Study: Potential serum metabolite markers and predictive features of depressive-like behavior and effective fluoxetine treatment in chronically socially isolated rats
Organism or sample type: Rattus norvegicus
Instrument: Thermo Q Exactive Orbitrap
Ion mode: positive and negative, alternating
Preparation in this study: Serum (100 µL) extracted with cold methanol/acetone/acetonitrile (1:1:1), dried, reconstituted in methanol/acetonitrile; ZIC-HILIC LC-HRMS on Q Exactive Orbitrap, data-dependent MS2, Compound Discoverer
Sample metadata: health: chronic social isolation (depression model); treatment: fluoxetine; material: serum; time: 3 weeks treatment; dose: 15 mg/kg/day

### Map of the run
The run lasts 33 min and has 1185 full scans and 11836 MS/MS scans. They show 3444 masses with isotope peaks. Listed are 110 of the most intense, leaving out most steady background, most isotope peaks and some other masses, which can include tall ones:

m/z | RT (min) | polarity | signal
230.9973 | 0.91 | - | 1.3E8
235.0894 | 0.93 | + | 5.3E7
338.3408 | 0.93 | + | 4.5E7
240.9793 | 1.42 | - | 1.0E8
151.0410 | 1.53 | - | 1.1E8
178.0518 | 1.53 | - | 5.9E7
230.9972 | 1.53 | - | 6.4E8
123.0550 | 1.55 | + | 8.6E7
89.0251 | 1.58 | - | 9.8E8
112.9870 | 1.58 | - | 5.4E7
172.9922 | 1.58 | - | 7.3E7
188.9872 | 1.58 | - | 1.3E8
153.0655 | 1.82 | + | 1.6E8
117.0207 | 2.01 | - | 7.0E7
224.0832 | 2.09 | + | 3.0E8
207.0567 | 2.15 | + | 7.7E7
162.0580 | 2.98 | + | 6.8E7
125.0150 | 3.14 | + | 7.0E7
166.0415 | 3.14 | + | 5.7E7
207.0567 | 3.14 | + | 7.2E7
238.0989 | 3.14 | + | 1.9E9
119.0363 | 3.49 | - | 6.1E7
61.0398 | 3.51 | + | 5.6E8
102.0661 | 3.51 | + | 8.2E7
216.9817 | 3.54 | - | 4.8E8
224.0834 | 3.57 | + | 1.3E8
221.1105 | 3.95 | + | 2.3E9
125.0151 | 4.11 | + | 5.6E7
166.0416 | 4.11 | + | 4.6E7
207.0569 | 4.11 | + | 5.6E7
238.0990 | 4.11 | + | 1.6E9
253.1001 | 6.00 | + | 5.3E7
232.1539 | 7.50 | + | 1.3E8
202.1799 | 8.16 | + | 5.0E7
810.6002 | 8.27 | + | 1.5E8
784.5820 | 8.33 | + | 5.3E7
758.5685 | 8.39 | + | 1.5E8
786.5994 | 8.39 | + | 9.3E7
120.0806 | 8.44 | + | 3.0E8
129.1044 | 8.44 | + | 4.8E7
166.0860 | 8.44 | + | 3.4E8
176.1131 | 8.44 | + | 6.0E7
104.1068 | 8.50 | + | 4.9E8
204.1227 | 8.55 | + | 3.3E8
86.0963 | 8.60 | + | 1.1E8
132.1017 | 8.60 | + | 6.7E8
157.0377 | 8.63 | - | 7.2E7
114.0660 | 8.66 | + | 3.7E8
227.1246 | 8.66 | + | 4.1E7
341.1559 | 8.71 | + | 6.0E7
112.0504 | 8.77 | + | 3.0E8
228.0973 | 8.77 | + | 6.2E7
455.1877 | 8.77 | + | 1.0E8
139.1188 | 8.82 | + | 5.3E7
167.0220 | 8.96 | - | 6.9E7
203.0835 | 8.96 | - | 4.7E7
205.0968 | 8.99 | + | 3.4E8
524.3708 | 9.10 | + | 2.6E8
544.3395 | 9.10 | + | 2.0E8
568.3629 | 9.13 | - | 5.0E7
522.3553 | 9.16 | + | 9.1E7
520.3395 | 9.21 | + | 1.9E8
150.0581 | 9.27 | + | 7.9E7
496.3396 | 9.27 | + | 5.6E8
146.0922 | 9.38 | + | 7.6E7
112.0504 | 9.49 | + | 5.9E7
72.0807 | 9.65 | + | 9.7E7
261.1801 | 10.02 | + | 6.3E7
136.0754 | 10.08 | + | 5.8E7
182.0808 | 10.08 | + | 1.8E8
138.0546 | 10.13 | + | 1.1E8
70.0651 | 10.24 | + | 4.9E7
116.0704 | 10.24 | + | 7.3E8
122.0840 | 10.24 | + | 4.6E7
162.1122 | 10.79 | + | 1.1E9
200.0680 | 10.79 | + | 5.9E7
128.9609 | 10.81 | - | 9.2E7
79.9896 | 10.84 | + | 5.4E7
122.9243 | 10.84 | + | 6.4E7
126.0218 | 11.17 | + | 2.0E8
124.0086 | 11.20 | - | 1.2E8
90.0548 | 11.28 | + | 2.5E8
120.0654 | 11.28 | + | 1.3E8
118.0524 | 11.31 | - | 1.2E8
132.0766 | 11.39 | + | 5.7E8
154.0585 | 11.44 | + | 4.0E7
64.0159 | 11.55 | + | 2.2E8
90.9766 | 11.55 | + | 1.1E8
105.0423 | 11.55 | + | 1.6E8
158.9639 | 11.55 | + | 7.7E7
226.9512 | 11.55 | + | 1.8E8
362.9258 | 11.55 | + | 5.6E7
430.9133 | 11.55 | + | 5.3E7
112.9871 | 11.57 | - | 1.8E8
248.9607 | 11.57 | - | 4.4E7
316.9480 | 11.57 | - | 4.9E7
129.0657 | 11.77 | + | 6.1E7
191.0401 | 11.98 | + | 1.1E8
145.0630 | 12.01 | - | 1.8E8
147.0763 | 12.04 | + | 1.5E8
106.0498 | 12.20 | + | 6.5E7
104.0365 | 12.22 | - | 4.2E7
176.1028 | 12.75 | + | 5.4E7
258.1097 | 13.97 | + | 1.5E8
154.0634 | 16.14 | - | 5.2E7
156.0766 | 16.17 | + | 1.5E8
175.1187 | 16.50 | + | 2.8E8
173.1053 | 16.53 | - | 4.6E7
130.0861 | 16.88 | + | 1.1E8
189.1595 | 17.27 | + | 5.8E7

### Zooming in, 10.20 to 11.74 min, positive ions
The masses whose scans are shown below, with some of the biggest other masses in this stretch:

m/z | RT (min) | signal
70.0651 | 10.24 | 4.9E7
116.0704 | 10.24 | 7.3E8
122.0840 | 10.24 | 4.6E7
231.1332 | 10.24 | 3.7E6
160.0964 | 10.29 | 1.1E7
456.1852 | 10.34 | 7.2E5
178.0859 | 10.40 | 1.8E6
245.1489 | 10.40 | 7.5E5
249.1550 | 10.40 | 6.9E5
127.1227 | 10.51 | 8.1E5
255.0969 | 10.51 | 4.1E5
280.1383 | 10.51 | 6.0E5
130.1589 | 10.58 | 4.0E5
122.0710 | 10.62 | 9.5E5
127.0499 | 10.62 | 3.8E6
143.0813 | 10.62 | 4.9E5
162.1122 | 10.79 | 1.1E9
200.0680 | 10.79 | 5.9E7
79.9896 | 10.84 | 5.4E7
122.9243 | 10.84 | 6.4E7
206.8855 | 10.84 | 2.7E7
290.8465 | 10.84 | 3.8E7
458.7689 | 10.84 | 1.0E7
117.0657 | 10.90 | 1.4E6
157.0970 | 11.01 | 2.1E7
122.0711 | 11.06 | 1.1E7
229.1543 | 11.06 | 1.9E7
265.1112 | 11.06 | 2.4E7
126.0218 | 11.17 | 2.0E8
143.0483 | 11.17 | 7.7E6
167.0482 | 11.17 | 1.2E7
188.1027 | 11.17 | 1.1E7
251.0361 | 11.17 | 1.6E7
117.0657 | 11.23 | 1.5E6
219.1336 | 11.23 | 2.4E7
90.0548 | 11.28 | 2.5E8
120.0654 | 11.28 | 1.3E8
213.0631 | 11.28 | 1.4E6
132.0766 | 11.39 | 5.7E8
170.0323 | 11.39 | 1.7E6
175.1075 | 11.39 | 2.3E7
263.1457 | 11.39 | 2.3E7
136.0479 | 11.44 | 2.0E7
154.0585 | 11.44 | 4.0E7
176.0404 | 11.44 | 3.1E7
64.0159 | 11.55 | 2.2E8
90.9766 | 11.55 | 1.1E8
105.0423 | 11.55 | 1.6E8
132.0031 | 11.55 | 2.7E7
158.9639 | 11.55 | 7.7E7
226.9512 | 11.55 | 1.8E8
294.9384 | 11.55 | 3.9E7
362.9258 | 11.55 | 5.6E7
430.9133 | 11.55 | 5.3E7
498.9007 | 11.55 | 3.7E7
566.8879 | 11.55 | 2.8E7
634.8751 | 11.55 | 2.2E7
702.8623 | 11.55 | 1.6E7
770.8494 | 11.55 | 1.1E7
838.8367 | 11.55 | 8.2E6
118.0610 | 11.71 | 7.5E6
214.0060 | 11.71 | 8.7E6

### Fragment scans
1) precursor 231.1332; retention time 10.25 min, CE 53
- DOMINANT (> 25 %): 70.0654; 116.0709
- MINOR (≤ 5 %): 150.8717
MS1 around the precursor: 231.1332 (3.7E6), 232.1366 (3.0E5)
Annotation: The ion is C10H19N2O4+.
Fragment ions: 70.0654: C4H8N+ (loss of C6H11NO4); 116.0709: C5H10NO2+ (loss of C5H9NO2)

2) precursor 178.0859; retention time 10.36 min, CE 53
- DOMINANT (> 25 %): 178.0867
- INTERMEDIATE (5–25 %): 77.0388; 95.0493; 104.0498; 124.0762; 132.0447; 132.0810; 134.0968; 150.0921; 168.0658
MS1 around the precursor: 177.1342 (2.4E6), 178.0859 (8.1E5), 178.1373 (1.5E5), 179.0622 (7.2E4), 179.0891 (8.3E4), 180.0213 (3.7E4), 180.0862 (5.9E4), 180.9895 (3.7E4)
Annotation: The ion is C10H12NO2+.
Fragment ions: 77.0388: C6H5+ (loss of C4H7NO2); 95.0493: C6H7O+ (loss of C4H5NO); 104.0498: C7H6N+ (loss of C3H6O2); 124.0762: C7H10NO+ (loss of C3H2O); 132.0447: C8H6NO+ (loss of C2H6O); 132.0810: C9H10N+ (loss of CH2O2); 134.0968: C9H12N+ (loss of CO2); 150.0921: C9H12NO+ (loss of CO); 178.0867: C10H12NO2+ (precursor)

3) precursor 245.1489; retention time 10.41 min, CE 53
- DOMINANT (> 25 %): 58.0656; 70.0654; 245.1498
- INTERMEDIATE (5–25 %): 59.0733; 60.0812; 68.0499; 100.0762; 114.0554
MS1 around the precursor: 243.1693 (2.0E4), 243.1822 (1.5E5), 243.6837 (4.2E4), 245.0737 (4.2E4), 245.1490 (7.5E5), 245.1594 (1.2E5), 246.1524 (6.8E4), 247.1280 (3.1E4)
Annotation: The ion is C11H21N2O4+.
Fragment ions: 58.0656: C3H8N+ (loss of C8H13NO4); 60.0812: C3H10N+ (loss of C8H11NO4); 68.0499: C4H6N+ (loss of C7H15NO4); 70.0654: C4H8N+ (loss of C7H13NO4); 100.0762: C5H10NO+ (loss of C6H11NO3); 114.0554: C5H8NO2+ (loss of C6H13NO2); 245.1498: C11H21N2O4+ (precursor)

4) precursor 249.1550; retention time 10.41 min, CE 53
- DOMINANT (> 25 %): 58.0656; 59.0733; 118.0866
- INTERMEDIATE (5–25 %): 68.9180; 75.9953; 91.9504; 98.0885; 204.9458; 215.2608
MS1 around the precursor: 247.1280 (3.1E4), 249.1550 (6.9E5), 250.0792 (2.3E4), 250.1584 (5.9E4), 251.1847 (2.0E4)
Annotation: Ranked ion formulas (unconfirmed): C9H21N4O4+ 0.31.

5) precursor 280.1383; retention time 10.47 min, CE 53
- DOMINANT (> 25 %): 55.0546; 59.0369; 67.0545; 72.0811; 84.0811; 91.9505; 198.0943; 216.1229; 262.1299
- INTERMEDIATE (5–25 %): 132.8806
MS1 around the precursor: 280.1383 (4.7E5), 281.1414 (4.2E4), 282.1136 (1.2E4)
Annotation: Likely formula C11H21NO7 ([M+H]+, ion C11H22NO7+).
Chance of each structure for C11H21NO7 [M+H]+: N-(1-deoxy-fructopyranos-1-yl)-valine betaine, CC(C)C(NCC1(O)OCC(O)C(O)C1O)C(=O)O 0.07; CC(C)C(NCC(=O)C(O)C(O)C(O)CO)C(=O)O 0.05; CC(C)C(N)C(=O)C(=O)C(O)C(O)C(O)C(O)CO 0.05; CC(C)C(N)C(=O)OCC1(O)OC(CO)C(O)C1O 0.05; CC(C)C(N)C(=O)OCC(O)C(O)C(O)C(O)C=O 0.04; none of these 0.74
Fragment ions: 55.0546: C4H7+; 67.0545: C5H7+; 72.0811: C4H10N+; 84.0811: C5H10N+ (loss of C6H12O7); 216.1229: C10H18NO4+ (loss of CH2O2 + H2O); 262.1299: C11H20NO6+ (loss of H2O)

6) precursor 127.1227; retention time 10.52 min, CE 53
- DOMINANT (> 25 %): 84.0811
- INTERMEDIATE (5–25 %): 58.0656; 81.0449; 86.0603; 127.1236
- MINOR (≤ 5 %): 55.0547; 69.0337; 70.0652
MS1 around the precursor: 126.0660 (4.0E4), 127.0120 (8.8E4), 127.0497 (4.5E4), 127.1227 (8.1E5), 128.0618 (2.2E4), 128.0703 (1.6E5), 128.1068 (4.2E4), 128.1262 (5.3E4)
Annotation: Likely formula C7H14N2 ([M+H]+, ion C7H15N2+).
Fragment ions: 58.0656: C3H8N+ (loss of C4H7N); 84.0811: C5H10N+ (loss of C2H5N); 127.1236: C7H15N2+ (precursor)

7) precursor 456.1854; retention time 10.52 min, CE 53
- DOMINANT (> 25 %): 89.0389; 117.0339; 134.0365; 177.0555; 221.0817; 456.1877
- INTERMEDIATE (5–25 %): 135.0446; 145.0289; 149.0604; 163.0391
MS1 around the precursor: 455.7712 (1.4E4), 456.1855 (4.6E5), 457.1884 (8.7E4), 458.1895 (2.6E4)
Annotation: Precursor ion composition C21H30NO10+; no structure assigned.
Fragment ions: 89.0389: C7H5+; 117.0339: C8H5O+; 134.0365: C8H6O2+•; 135.0446: C8H7O2+; 145.0289: C9H5O2+; 149.0604: C9H9O2+; 163.0391: C9H7O3+; 177.0555: C10H9O3+; 221.0817: C12H13O4+; 456.1877: C21H30NO10+ (precursor)

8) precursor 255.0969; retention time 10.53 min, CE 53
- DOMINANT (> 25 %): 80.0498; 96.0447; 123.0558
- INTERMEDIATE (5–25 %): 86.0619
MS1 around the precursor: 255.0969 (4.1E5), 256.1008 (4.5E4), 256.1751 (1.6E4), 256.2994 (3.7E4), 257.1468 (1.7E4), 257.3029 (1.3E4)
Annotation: Likely formula C11H15N2O5 ([M]+, ion C11H15N2O5+).
Chance of each structure for C11H15N2O5 [M]+: Nicotinamide riboside, NC(=O)c1ccc[n+](C2OC(CO)C(O)C2O)c1 0.25; none of these 0.75
Fragment ions: 80.0498: C5H6N+ (loss of C6H9NO5); 96.0447: C5H6NO+ (loss of C6H9NO4); 123.0558: C6H7N2O+ (loss of C5H8O4)

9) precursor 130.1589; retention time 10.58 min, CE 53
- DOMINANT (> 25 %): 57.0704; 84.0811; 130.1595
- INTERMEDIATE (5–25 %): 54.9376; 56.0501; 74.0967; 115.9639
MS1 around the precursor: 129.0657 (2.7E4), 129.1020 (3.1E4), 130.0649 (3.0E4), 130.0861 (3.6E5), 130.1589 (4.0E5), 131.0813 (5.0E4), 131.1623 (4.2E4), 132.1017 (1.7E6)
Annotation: Tentative composition C8H20N+. The spectrum may be mixed.

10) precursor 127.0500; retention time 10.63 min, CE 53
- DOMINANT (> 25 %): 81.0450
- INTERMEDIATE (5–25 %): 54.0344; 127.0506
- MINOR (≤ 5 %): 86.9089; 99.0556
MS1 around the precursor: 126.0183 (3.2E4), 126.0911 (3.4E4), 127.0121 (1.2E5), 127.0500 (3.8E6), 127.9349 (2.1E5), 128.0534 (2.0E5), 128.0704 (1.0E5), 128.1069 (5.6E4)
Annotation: Likely formula C5H6N2O2 ([M+H]+, ion C5H7N2O2+).
Chance of each structure for C5H6N2O2 [M+H]+: 4-imidazoleacetic acid, O=C(O)Cc1cnc[nH]1 0.32; 4,5-dihydropyrimidine-4-carboxylic acid, O=C(O)C1CC=NC=N1 0.12; none of these 0.56
Fragment ions: 54.0344: C3H4N+ (loss of C2H3NO2); 81.0450: C4H5N2+ (loss of CH2O2); 127.0506: C5H7N2O2+ (precursor)

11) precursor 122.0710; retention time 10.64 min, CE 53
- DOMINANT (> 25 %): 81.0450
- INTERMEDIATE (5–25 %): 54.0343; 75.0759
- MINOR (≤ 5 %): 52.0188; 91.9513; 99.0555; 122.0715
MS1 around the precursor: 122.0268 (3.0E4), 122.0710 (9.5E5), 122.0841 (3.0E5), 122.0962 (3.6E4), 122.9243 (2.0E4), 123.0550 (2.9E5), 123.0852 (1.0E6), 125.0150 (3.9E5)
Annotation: The ion is C6H8N3+.
Fragment ions: 54.0343: C3H4N+ (loss of C3H4N2); 81.0450: C4H5N2+ (loss of C2H3N); 122.0715: C6H8N3+ (precursor)

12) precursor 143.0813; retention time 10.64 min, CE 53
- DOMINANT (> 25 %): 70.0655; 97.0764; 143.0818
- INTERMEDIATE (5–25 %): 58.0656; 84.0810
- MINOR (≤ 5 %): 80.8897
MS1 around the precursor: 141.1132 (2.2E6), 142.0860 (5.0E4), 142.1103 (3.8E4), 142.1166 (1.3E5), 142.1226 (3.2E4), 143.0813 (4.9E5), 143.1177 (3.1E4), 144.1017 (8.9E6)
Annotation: Likely formula C6H10N2O2 ([M+H]+, ion C6H11N2O2+). Class: Carboxylic acids and derivatives.
Chance of each structure for C6H10N2O2 [M+H]+: N=CN1CCCC1C(=O)O (in silico) 0.14; 4,5,6,7-tetrahydro-1H-1,3-diazepine-7-carboxylic acid, O=C(O)C1CCCN=CN1 0.04; 1-methyl-5,6-dihydro-4H-pyrimidine-4-carboxylic acid, CN1C=NC(C(=O)O)CC1 0.03; none of these 0.79
Fragment ions: 58.0656: C3H8N+ (loss of C3H3NO2); 70.0655: C4H8N+ (loss of C2H3NO2); 84.0810: C5H10N+ (loss of CHNO2); 97.0764: C5H9N2+ (loss of CH2O2); 143.0818: C6H11N2O2+ (precursor)

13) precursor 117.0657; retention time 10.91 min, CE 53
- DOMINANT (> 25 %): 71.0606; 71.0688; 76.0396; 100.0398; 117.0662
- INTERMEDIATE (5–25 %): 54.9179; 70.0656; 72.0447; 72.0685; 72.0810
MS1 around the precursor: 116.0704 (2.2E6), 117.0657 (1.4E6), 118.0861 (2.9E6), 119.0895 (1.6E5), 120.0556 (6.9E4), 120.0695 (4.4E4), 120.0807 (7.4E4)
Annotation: The ion is C4H9N2O2+. Class: Carboxylic acids and derivatives.
Fragment ions: 71.0606: C3H7N2+ (loss of CH2O2); 72.0447: C3H6NO+ (loss of CH3NO); 76.0396: C2H6NO2+ (loss of C2H3N); 100.0398: C4H6NO2+ (loss of NH3); 117.0662: C4H9N2O2+ (precursor)

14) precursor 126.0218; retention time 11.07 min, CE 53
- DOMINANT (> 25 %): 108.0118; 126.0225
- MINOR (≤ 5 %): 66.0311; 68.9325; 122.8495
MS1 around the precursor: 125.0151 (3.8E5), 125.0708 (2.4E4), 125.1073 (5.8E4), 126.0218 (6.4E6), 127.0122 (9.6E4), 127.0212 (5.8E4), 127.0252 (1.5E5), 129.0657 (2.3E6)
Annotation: The ion is C2H8NO3S+. Possibly formed in the source.
Fragment ions: 108.0118: C2H6NO2S+ (loss of H2O); 126.0225: C2H8NO3S+ (precursor)

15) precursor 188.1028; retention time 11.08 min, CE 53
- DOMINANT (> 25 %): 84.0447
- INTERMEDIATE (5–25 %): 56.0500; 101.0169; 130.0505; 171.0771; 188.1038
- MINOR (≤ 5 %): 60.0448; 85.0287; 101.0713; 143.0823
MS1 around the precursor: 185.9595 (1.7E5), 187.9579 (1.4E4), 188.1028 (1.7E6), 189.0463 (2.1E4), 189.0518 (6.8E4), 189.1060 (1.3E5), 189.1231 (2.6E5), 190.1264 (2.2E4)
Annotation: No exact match. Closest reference: Aceglutamide, CC(O)=NC(CCC(=N)O)C(=O)O ([M+H]+ 189.0870), shifted by -0.9840 (+HN -O). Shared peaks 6, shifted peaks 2. So [M+H]+ of C7H13N3O3. Most simply O replaced by NH (such as acid to amide), position undetermined. Treat the relationship as a lead only.
Fragment ions: 56.0500: C3H6N+ (loss of C4H8N2O3); 60.0448: C2H6NO+ (loss of C5H8N2O2); 84.0447: C4H6NO+ (loss of C3H8N2O2); 101.0713: C4H9N2O+ (loss of C3H5NO2); 130.0505: C5H8NO3+ (loss of C2H6N2); 143.0823: C6H11N2O2+ (loss of CH3NO); 171.0771: C7H11N2O3+ (loss of NH3); 188.1038: C7H14N3O3+ (precursor)

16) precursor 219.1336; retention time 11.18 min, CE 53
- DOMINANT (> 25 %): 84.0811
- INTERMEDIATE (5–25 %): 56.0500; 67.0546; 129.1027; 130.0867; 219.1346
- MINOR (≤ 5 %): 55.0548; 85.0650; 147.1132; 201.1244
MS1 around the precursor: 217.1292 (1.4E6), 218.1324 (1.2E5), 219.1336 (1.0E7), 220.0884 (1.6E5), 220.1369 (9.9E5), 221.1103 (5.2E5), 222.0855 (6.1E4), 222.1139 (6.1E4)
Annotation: The ion is C9H19N2O4+.
Fragment ions: 56.0500: C3H6N+ (loss of C6H13NO4); 67.0546: C5H7+ (loss of C4H12N2O4); 84.0811: C5H10N+ (loss of C4H9NO4); 129.1027: C6H13N2O+ (loss of C3H6O3); 130.0867: C6H12NO2+ (loss of C3H7NO2); 219.1346: C9H19N2O4+ (precursor)

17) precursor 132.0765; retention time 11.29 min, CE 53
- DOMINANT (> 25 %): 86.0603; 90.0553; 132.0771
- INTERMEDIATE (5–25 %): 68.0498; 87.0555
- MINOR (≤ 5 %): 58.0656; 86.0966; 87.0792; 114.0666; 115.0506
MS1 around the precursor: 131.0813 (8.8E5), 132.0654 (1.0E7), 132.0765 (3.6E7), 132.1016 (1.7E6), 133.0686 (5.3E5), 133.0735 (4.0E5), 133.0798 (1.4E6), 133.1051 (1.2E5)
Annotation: C4H9N3O2, seen as [M+H]+. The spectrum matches Creatine, CN(CC(=O)O)C(=N)N (MSI level 2).
Fragment ions: 58.0656: C3H8N+ (loss of CH2N2O2); 87.0555: C3H7N2O+ (loss of CH3NO); 90.0553: C3H8NO2+ (loss of CH2N2); 114.0666: C4H8N3O+ (loss of H2O); 115.0506: C4H7N2O2+ (loss of NH3); 132.0771: C4H10N3O2+ (precursor)

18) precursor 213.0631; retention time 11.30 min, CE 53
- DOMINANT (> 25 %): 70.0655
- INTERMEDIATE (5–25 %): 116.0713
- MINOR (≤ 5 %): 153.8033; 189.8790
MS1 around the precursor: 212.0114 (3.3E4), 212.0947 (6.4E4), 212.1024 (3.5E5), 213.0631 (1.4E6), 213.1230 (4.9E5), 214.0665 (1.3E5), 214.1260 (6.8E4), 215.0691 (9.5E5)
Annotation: Likely formula C7H14N2O3 ([M+K]+, ion C7H14KN2O3+). Class: Carboxylic acids and derivatives. This ion alone may not settle the call.
Fragment ions: 70.0655: C4H8N+ (loss of C3H6KNO3); 116.0713: C5H10NO2+ (loss of C2H4KNO)

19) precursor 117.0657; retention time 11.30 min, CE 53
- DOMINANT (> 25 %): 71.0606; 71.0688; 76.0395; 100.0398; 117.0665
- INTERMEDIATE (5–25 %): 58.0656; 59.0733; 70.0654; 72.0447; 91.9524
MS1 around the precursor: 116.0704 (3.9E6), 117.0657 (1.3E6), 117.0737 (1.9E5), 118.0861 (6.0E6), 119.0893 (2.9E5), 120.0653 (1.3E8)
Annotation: The ion is C4H9N2O2+. Class: Carboxylic acids and derivatives.
Fragment ions: 58.0656: C3H8N+ (loss of CHNO2); 71.0606: C3H7N2+ (loss of CH2O2); 72.0447: C3H6NO+ (loss of CH3NO); 76.0395: C2H6NO2+ (loss of C2H3N); 100.0398: C4H6NO2+ (loss of NH3); 117.0665: C4H9N2O2+ (precursor)

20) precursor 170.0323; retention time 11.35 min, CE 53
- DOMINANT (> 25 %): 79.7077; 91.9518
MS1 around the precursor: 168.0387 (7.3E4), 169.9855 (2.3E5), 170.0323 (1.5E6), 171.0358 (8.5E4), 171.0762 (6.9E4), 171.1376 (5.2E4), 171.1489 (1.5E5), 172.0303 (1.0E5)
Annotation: Comes out with scan 17, and the two masses fit one molecule, C4H9N3O2, as [M+H]+ there and [M+K]+ here. So this ion is probably C4H9KN3O2+.

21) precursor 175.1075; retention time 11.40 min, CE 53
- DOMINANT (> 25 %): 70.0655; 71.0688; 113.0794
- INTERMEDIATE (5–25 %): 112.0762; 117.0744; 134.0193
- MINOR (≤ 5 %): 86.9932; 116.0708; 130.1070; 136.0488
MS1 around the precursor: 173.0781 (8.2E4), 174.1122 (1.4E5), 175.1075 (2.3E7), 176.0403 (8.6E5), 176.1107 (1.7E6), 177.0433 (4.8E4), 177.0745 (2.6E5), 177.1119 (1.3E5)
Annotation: Likely formula C7H14N2O3 ([M+H]+, ion C7H15N2O3+).

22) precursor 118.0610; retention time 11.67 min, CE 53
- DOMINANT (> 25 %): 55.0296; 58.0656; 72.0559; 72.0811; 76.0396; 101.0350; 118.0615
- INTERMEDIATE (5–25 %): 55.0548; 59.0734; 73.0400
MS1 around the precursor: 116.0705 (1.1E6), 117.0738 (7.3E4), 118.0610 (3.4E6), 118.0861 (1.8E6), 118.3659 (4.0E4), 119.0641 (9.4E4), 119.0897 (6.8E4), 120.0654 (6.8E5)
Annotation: Likely formula C3H7N3O2 ([M+H]+, ion C3H8N3O2+).
Fragment ions: 55.0296: C2H3N2+ (loss of CH5NO2); 73.0400: C2H5N2O+ (loss of CH3NO); 76.0396: C2H6NO2+ (loss of CH2N2); 101.0350: C3H5N2O2+ (loss of NH3); 118.0615: C3H8N3O2+ (precursor)

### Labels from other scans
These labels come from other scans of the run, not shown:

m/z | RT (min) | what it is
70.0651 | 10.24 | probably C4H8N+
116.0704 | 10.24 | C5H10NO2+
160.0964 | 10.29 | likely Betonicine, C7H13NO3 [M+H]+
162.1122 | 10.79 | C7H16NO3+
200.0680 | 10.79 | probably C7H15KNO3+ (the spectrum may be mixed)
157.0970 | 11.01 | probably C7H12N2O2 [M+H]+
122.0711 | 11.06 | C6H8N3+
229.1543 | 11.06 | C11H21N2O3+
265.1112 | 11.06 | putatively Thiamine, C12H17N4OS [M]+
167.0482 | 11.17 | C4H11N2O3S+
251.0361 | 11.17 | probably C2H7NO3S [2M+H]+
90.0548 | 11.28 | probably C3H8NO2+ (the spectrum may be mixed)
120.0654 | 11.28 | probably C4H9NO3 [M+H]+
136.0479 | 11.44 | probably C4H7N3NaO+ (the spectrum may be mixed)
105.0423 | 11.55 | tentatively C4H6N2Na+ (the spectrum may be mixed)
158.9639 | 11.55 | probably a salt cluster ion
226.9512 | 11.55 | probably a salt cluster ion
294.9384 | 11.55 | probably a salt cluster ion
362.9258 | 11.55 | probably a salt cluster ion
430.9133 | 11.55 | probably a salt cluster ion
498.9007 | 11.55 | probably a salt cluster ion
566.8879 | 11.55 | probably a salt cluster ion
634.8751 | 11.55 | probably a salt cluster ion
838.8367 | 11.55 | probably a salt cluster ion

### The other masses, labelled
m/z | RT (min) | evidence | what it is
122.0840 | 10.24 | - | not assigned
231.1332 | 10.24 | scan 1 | C10H19N2O4+
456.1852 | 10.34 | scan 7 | C21H30NO10+
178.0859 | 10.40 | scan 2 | C10H12NO2+
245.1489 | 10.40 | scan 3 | C11H21N2O4+
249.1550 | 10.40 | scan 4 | not assigned
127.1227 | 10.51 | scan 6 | probably C7H14N2 [M+H]+
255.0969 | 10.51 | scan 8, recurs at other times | probably C11H15N2O5 [M]+ (perhaps background, or a peak's tail)
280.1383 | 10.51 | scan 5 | probably C11H21NO7 [M+H]+
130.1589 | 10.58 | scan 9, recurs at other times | tentatively C8H20N+ (the spectrum may be mixed) (perhaps background, or a peak's tail)
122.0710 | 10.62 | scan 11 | C6H8N3+
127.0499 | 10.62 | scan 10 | probably C5H6N2O2 [M+H]+
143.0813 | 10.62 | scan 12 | probably C6H10N2O2 [M+H]+
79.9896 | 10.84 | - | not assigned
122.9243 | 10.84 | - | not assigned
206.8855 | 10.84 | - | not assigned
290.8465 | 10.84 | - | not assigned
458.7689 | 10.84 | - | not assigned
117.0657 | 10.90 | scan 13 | C4H9N2O2+
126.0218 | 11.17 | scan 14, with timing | probably [M+H]+ of the molecule that gives 251.0361 (C2H7NO3S)
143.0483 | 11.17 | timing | probably [M+NH4]+ of the molecule that gives 251.0361 (C2H7NO3S)
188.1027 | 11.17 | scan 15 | probably C7H13N3O3 [M+H]+
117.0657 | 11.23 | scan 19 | C4H9N2O2+
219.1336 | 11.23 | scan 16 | C9H19N2O4+
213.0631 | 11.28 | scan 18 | probably C7H14N2O3 [M+K]+
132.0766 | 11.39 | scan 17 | putatively Creatine, C4H9N3O2 [M+H]+
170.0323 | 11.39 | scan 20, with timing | probably [M+K]+ of the molecule that gives 132.0766 (putatively Creatine)
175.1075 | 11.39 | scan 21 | probably C7H14N2O3 [M+H]+
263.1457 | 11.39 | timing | probably [2M+H]+ of the molecule that gives 132.0766 (putatively Creatine)
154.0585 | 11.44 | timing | probably [M+Na]+ of the molecule that gives 132.0766 (putatively Creatine)
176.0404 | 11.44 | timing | probably [M+2Na-H]+ of the molecule that gives 132.0766 (putatively Creatine)
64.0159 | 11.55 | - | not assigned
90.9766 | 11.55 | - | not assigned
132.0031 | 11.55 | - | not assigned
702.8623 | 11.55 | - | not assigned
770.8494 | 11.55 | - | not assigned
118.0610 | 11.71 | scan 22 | probably C3H7N3O2 [M+H]+
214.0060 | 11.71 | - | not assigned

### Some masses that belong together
- At 11.17 min, 3 masses probably come from one molecule, C2H7NO3S: 251.0361 [2M+H]+, 126.0218 [M+H]+ and 143.0483 [M+NH4]+.
- At 11.39 min, 5 masses probably come from one molecule, putatively Creatine (C4H9N3O2): 132.0766 [M+H]+, 154.0585 [M+Na]+, 170.0323 [M+K]+, 176.0404 [M+2Na-H]+ and 263.1457 [2M+H]+.